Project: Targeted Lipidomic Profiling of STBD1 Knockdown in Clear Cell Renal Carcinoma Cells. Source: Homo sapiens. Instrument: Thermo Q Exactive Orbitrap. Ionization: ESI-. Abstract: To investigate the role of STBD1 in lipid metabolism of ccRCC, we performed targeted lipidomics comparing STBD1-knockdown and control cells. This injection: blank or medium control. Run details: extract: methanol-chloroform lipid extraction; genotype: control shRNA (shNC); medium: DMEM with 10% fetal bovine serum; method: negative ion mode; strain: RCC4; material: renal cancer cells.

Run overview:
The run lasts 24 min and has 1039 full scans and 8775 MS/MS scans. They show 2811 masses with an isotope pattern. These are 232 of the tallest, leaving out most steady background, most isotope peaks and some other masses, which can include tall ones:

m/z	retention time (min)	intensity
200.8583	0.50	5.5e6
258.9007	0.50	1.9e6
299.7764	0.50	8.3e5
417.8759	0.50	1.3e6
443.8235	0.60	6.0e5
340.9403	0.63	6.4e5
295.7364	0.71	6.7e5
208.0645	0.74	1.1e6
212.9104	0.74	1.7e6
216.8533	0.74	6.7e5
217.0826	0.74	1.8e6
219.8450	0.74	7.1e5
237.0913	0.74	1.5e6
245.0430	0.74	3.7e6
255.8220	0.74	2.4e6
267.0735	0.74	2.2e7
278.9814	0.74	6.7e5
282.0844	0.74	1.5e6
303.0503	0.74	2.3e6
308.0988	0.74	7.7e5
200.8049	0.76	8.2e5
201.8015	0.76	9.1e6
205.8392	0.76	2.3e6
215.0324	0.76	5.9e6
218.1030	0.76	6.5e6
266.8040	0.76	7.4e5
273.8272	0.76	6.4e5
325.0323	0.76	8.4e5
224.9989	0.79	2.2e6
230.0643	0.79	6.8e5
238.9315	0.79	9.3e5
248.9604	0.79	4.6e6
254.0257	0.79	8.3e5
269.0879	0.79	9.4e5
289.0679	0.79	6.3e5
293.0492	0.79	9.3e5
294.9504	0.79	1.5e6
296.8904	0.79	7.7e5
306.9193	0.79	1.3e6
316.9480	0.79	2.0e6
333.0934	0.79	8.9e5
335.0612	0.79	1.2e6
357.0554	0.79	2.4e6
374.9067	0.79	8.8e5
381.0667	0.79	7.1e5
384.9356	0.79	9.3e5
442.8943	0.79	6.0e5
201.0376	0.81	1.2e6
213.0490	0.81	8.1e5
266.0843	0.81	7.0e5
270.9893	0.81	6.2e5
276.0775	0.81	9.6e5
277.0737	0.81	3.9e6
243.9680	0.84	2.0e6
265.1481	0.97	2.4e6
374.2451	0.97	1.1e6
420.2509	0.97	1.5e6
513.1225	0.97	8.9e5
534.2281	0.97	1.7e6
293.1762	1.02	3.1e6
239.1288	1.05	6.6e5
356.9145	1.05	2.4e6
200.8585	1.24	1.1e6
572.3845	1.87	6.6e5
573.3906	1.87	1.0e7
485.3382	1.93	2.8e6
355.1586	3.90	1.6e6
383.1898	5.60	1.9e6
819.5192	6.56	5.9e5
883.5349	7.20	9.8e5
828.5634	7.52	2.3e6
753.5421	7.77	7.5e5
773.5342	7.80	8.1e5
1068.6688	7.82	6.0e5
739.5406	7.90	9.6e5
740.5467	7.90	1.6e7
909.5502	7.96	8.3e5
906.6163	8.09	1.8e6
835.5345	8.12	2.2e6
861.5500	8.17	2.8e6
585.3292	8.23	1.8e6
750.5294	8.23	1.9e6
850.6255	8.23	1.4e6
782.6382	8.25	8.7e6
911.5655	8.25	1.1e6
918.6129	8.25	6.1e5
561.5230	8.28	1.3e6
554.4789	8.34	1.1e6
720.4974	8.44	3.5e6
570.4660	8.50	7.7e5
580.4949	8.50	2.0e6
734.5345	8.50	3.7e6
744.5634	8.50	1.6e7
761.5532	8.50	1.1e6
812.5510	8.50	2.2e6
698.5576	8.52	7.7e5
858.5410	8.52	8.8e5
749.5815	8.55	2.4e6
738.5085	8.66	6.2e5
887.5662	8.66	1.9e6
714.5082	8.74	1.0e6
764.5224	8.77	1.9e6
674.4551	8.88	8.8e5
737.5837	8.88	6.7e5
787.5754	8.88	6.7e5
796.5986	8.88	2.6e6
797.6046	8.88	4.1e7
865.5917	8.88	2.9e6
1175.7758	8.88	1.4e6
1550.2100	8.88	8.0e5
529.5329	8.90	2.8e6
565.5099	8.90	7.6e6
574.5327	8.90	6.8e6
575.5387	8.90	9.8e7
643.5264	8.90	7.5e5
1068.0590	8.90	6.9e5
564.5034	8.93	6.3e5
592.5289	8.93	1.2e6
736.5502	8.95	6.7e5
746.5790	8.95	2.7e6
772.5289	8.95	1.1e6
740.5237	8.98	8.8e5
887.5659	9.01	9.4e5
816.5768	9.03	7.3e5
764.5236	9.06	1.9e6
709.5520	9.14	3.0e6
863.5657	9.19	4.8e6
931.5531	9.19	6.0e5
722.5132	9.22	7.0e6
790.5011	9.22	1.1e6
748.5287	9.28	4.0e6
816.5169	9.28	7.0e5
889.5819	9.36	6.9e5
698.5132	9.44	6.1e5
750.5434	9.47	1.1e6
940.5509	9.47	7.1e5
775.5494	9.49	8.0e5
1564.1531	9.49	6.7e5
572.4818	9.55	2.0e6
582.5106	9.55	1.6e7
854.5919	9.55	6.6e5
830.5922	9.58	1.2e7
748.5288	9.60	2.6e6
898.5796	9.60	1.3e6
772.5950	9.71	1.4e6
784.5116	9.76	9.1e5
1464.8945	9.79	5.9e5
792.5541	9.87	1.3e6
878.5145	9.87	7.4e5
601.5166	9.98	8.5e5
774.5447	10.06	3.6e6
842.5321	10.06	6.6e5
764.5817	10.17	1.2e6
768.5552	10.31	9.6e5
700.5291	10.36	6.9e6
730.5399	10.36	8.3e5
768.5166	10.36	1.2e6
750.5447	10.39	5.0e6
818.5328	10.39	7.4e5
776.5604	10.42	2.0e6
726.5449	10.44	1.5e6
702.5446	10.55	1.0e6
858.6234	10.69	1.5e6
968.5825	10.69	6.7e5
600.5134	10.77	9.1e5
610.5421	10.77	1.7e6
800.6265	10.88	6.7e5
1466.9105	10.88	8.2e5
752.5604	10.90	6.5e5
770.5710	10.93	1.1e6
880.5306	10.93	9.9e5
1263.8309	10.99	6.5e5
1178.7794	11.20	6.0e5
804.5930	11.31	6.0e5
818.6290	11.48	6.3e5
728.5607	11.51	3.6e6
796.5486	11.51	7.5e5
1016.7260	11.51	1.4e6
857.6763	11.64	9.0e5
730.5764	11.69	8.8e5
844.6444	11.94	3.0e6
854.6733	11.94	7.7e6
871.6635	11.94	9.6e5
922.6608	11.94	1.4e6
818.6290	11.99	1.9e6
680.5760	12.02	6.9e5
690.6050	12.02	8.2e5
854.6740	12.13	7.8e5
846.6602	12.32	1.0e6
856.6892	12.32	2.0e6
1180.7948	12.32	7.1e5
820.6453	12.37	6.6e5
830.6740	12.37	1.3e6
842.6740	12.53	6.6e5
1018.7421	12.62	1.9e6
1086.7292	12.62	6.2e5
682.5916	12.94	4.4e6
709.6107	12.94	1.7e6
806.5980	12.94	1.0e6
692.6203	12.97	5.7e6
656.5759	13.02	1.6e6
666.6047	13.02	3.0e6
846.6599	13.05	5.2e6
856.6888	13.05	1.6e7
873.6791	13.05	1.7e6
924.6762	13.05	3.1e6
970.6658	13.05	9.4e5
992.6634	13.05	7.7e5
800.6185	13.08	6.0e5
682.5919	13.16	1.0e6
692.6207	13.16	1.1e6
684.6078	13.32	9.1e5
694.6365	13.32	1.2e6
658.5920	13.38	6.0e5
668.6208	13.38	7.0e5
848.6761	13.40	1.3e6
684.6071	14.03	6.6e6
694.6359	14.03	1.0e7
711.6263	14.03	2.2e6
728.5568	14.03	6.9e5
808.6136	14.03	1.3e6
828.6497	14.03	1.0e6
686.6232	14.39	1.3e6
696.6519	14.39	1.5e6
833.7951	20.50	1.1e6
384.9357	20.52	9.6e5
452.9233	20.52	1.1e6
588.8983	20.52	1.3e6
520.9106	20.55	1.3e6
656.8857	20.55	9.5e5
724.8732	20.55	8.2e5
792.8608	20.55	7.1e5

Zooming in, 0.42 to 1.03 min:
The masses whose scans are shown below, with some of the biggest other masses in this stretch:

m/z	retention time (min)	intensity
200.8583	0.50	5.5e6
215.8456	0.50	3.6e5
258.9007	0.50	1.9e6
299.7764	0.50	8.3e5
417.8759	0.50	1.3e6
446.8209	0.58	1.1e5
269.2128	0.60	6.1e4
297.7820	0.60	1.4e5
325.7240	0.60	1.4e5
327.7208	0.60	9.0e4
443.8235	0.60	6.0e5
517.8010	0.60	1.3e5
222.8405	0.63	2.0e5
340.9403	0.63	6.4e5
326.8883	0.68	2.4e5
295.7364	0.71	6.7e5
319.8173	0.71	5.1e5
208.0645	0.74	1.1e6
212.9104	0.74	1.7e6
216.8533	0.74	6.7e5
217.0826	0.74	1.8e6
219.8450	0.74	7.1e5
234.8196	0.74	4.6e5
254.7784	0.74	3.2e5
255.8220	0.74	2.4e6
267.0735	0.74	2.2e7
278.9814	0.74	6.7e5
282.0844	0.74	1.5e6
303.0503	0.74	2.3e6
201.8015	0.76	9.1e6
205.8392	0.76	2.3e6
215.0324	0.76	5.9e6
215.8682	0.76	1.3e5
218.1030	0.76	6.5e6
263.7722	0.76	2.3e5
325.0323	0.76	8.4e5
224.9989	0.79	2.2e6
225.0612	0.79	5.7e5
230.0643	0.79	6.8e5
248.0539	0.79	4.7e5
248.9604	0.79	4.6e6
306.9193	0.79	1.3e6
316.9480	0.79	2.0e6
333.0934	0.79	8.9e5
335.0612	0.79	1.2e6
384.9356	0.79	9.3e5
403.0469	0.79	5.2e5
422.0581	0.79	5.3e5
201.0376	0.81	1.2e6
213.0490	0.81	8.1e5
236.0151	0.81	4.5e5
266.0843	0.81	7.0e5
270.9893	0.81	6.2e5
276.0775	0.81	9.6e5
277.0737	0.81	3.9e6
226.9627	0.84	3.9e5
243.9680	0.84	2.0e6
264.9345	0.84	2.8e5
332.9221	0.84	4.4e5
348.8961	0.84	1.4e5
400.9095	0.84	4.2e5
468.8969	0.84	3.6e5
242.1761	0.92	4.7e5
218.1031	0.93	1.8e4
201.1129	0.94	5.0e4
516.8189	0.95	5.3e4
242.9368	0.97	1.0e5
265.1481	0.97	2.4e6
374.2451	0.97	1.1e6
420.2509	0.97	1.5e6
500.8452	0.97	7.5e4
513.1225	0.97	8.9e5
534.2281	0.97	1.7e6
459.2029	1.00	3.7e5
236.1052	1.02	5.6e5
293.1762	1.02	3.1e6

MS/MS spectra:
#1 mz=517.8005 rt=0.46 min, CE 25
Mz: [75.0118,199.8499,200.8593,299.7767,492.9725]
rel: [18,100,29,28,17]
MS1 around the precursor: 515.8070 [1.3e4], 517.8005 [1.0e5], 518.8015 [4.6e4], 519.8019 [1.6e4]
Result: Likely inorganic or metal-containing ion. Estimated probability 0.65.

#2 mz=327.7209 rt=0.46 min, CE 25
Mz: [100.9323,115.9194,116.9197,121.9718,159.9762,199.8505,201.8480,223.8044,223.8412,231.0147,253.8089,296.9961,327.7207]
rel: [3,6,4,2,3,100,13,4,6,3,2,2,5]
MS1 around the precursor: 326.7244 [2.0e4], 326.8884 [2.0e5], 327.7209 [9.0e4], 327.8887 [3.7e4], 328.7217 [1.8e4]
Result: Likely inorganic or metal-containing ion. Estimated probability 0.80.

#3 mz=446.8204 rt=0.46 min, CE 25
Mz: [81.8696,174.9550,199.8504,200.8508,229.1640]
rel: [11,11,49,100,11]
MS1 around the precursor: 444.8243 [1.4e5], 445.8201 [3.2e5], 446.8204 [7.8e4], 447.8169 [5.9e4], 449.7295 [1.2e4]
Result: Likely inorganic or metal-containing ion. Estimated probability 0.65.

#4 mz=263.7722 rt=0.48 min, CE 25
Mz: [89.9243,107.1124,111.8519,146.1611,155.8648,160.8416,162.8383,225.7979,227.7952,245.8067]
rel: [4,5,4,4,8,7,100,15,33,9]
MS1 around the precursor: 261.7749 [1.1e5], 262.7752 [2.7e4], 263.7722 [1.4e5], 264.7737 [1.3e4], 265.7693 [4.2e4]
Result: Likely inorganic or metal-containing ion. Estimated probability 0.80.

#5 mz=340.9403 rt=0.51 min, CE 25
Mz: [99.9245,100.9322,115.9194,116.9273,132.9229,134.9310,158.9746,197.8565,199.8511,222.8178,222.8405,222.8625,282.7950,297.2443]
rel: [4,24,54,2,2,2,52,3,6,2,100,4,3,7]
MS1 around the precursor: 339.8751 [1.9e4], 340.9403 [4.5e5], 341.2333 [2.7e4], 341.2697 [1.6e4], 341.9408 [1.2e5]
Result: Likely inorganic or metal-containing ion. Estimated probability 0.80.

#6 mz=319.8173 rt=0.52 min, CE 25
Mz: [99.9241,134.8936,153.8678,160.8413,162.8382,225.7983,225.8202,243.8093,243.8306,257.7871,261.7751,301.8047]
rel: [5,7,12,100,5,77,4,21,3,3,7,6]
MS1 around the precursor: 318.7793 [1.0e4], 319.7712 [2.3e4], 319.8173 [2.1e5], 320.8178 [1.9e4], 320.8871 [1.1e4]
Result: Likely inorganic or metal-containing ion. Estimated probability 0.80.

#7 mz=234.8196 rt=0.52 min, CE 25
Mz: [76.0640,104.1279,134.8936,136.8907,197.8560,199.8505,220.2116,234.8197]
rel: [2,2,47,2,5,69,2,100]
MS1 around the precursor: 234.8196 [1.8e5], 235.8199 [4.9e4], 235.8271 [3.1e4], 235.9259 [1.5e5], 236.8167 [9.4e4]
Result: Likely inorganic or metal-containing ion. Estimated probability 0.80.

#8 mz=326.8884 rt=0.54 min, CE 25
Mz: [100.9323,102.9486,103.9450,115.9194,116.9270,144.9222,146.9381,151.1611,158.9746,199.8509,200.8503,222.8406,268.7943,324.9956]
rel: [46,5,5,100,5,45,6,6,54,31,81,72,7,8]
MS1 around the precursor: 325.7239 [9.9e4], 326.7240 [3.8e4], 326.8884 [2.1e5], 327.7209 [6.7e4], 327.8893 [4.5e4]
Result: Likely inorganic or metal-containing ion. Estimated probability 0.80.

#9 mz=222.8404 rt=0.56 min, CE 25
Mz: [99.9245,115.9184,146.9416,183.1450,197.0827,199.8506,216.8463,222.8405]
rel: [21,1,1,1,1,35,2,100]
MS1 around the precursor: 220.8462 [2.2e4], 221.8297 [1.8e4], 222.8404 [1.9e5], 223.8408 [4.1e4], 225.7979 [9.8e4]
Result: Likely inorganic or metal-containing ion. Estimated probability 0.80.

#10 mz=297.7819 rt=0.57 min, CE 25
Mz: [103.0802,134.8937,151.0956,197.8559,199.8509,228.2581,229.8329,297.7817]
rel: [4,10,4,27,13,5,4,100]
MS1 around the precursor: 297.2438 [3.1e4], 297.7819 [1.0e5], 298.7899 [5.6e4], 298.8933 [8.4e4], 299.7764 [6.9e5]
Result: Likely inorganic or metal-containing ion. Estimated probability 0.80.

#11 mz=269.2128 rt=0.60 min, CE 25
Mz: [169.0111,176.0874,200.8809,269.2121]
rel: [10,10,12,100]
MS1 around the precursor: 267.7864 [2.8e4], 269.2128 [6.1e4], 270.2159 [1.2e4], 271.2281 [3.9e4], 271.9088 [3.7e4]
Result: Ion formula C16H29O3-; adduct and structure open. This scan alone may not settle the call.

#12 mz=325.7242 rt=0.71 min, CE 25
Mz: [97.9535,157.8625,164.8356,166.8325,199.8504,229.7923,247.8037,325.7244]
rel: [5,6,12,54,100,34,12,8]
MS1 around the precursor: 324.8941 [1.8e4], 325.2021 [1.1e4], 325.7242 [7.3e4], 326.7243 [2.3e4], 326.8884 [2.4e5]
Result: Likely inorganic or metal-containing ion. Estimated probability 0.65.

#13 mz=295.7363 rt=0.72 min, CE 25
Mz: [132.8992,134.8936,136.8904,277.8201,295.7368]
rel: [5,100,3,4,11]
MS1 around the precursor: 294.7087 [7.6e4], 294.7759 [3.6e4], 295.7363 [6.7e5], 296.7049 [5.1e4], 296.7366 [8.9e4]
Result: Likely inorganic or metal-containing ion. This scan alone may not settle the call. Estimated probability 0.78.

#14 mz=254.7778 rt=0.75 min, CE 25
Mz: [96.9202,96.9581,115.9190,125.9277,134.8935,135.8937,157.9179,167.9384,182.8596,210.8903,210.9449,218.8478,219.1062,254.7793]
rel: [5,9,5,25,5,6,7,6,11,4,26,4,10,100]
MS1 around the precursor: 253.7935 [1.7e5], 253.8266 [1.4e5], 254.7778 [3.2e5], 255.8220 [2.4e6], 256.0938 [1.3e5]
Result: Likely inorganic or metal-containing ion. Estimated probability 0.80.

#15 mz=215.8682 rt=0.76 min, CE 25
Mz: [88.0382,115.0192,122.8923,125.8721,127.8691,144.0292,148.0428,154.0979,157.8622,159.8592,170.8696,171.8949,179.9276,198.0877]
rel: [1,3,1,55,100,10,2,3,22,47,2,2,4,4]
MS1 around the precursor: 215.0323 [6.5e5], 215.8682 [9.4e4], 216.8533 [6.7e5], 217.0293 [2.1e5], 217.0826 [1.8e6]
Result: Likely inorganic or metal-containing ion. Estimated probability 0.80.

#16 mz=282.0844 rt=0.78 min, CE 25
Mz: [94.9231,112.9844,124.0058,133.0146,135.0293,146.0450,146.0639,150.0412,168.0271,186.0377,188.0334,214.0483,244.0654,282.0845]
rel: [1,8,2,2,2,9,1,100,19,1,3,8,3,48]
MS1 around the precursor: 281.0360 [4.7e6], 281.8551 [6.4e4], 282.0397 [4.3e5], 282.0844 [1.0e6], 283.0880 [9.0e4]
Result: Tentatively Guanosine, Nc1nc2c(ncn2C2OC(CO)C(O)C2O)c(=O)[nH]1 or a related isomer (C10H13N5O5, [M-H]-). This scan alone may not settle the call. Estimated probability 0.60.
Fragment ions:
- 146.0450 = C5H8NO4- loss of C5H4N4O
- 282.0845 = C10H12N5O5- (precursor)
Candidates for C10H13N5O5 [M-H]-, with the chance of each:
- Guanosine, Nc1nc2c(ncn2C2OC(CO)C(O)C2O)c(=O)[nH]1: 21%
- Crotonoside, Nc1nc(O)nc2c1ncn2C1OC(CO)C(O)C1O: 10%
- Nc1nc2c(ncn2C2(O)COC(CO)C2O)c(=O)[nH]1: 3%
- none of these: 66%

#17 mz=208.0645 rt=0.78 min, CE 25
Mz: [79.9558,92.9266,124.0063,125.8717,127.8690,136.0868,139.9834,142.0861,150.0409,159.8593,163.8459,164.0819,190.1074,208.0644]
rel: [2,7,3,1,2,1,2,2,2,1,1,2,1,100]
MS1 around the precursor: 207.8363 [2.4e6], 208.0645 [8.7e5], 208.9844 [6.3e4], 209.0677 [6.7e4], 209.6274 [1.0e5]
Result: Likely inorganic or metal-containing ion. This scan alone may not settle the call. Estimated probability 0.78. The spectrum may be mixed.

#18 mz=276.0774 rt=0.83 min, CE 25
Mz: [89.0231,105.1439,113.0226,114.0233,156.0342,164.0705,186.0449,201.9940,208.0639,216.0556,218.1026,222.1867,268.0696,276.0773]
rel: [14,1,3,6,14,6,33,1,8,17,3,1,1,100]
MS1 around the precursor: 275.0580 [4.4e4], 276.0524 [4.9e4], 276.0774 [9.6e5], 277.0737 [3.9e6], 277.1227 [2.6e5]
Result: Mass differences fit C2H4O2 to 216.0556, C6H10O5 to 114.0233. Formula: undetermined. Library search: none.

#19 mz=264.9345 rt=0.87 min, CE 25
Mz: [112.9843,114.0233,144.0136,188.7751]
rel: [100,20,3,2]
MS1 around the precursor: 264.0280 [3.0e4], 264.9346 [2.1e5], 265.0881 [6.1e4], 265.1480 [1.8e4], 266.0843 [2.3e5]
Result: Likely inorganic or metal-containing ion. Estimated probability 0.65.

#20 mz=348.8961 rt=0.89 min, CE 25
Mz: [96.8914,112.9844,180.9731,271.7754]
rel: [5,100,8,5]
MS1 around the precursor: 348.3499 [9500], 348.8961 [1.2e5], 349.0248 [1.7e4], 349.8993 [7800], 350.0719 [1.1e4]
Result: Likely inorganic or metal-containing ion. Estimated probability 0.65.

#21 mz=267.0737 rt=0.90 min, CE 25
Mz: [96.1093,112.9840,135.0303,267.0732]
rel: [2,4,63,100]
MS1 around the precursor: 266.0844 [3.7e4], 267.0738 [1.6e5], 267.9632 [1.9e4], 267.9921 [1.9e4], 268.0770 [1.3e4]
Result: Tentative composition C10H11N4O5-. Estimated probability 0.54.
Candidates for C10H12N4O5 [M-H]-, with the chance of each:
- Inosine, O=c1nc[nH]c2c1ncn2C1OC(CO)C(O)C1O: 38%
- Allopurinol riboside, OCC1OC(n2ncc3c(O)ncnc32)C(O)C1O: 3%
- none of these: 59%

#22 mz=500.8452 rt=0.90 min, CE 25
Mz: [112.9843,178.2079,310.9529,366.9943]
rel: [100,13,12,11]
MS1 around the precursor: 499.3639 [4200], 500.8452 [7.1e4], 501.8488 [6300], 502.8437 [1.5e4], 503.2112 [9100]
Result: Likely inorganic or metal-containing ion. Estimated probability 0.65.

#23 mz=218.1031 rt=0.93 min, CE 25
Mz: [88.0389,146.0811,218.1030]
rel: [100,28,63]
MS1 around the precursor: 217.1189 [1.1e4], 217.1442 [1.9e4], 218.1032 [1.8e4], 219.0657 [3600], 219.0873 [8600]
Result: Best structure, with high confidence: pantothenic acid, CC(C)(CO)C(O)C(=O)NCCC(=O)O (C9H17NO5, [M-H]-).

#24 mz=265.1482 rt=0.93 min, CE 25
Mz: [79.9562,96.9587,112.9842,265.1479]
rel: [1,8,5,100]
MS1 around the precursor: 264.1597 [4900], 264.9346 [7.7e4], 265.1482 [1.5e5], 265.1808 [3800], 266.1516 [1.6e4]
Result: Tentative composition C12H25O4S-.

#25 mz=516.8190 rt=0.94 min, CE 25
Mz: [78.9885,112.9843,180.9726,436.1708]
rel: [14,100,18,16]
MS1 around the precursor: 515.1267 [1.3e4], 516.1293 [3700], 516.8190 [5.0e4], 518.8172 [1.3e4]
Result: Likely inorganic or metal-containing ion. Estimated probability 0.65.

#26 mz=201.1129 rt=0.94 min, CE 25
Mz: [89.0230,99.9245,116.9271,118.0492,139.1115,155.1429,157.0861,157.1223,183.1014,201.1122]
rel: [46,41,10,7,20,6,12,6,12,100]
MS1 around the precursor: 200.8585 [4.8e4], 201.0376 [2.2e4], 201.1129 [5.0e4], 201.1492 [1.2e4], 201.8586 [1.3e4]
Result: Tentative composition C10H17O4-. The call may need more than this one scan. The spectrum may be mixed.

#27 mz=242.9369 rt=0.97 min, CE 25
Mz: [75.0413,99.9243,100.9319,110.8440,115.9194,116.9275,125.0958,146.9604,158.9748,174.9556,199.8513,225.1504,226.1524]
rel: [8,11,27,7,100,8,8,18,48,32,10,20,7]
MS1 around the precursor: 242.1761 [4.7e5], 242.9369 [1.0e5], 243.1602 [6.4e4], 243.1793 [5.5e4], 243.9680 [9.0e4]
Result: Likely inorganic or metal-containing ion. Estimated probability 0.80. The spectrum may be mixed.

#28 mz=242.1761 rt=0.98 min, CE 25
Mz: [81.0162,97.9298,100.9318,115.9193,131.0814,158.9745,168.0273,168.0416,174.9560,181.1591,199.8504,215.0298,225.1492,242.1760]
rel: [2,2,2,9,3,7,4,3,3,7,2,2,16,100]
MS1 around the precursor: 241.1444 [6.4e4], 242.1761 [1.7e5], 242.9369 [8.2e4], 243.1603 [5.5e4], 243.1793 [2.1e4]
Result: Likely formula C13H25NO3 ([M-H]-, ion C13H24NO3-).

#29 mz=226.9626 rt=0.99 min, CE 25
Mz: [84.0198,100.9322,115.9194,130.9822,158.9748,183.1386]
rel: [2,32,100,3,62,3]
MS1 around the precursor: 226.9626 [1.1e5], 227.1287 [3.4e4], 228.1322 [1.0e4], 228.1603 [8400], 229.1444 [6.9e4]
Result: Likely inorganic or metal-containing ion. Estimated probability 0.80.

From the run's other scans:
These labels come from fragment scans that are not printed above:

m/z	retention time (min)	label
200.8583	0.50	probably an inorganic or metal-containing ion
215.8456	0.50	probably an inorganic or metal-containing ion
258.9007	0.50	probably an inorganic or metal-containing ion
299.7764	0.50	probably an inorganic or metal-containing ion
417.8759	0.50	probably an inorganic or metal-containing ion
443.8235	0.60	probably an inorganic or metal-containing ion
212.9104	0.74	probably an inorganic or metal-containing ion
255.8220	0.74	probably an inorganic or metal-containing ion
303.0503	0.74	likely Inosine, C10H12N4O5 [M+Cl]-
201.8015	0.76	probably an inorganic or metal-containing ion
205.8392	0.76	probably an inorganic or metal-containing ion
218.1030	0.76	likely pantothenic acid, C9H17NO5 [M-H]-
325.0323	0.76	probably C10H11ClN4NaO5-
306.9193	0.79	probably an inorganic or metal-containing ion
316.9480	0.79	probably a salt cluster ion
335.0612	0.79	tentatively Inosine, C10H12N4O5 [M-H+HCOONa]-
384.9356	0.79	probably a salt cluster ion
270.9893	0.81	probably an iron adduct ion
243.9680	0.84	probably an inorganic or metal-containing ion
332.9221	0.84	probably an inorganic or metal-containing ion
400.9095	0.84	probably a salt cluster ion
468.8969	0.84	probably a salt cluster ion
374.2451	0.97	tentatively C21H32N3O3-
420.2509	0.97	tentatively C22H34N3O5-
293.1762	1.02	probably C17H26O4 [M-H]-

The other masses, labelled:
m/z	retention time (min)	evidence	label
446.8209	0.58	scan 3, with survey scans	probably an isotope peak of 443.8235
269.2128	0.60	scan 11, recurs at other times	probably C16H29O3- (perhaps background, or a peak's tail)
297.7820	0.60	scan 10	probably an inorganic or metal-containing ion
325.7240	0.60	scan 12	probably an inorganic or metal-containing ion
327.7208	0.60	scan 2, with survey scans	probably an isotope peak of 325.7240
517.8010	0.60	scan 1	probably an inorganic or metal-containing ion
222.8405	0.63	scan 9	probably an inorganic or metal-containing ion
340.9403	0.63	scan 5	probably an inorganic or metal-containing ion
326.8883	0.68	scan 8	probably an inorganic or metal-containing ion
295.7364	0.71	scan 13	probably an inorganic or metal-containing ion
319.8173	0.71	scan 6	probably an inorganic or metal-containing ion
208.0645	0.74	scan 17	probably an inorganic or metal-containing ion
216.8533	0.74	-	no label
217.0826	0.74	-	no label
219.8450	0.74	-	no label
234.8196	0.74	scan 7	probably an inorganic or metal-containing ion
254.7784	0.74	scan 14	probably an inorganic or metal-containing ion
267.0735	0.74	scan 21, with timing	probably [M-H]- of the molecule that gives 303.0503 (likely Inosine)
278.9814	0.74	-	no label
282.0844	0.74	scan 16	tentatively Guanosine or an isomer, C10H13N5O5 [M-H]-
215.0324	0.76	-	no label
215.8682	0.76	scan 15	probably an inorganic or metal-containing ion
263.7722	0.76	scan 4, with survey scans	probably an isotope peak of 261.7751
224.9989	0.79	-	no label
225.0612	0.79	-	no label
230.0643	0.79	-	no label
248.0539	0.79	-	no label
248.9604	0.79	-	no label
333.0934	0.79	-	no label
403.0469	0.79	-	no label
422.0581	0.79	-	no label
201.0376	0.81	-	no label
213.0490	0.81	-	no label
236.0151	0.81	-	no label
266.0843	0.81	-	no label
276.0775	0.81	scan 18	no label
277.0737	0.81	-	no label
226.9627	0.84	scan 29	probably an inorganic or metal-containing ion
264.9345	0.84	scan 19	probably an inorganic or metal-containing ion
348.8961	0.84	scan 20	probably an inorganic or metal-containing ion
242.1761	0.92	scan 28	probably C13H25NO3 [M-H]-
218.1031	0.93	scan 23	likely pantothenic acid, C9H17NO5 [M-H]-
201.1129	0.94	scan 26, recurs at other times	tentatively C10H17O4- (the spectrum may be mixed) (perhaps background, or a peak's tail)
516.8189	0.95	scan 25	probably an inorganic or metal-containing ion
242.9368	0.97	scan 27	probably an inorganic or metal-containing ion
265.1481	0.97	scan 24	tentatively C12H25O4S-
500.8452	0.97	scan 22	probably an inorganic or metal-containing ion
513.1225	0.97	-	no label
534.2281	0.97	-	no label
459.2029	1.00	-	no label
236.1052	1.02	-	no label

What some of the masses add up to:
- At 0.74 min, 2 masses probably come from one molecule, likely Inosine (C10H12N4O5): 303.0503 [M+Cl]- and 267.0735 [M-H]-.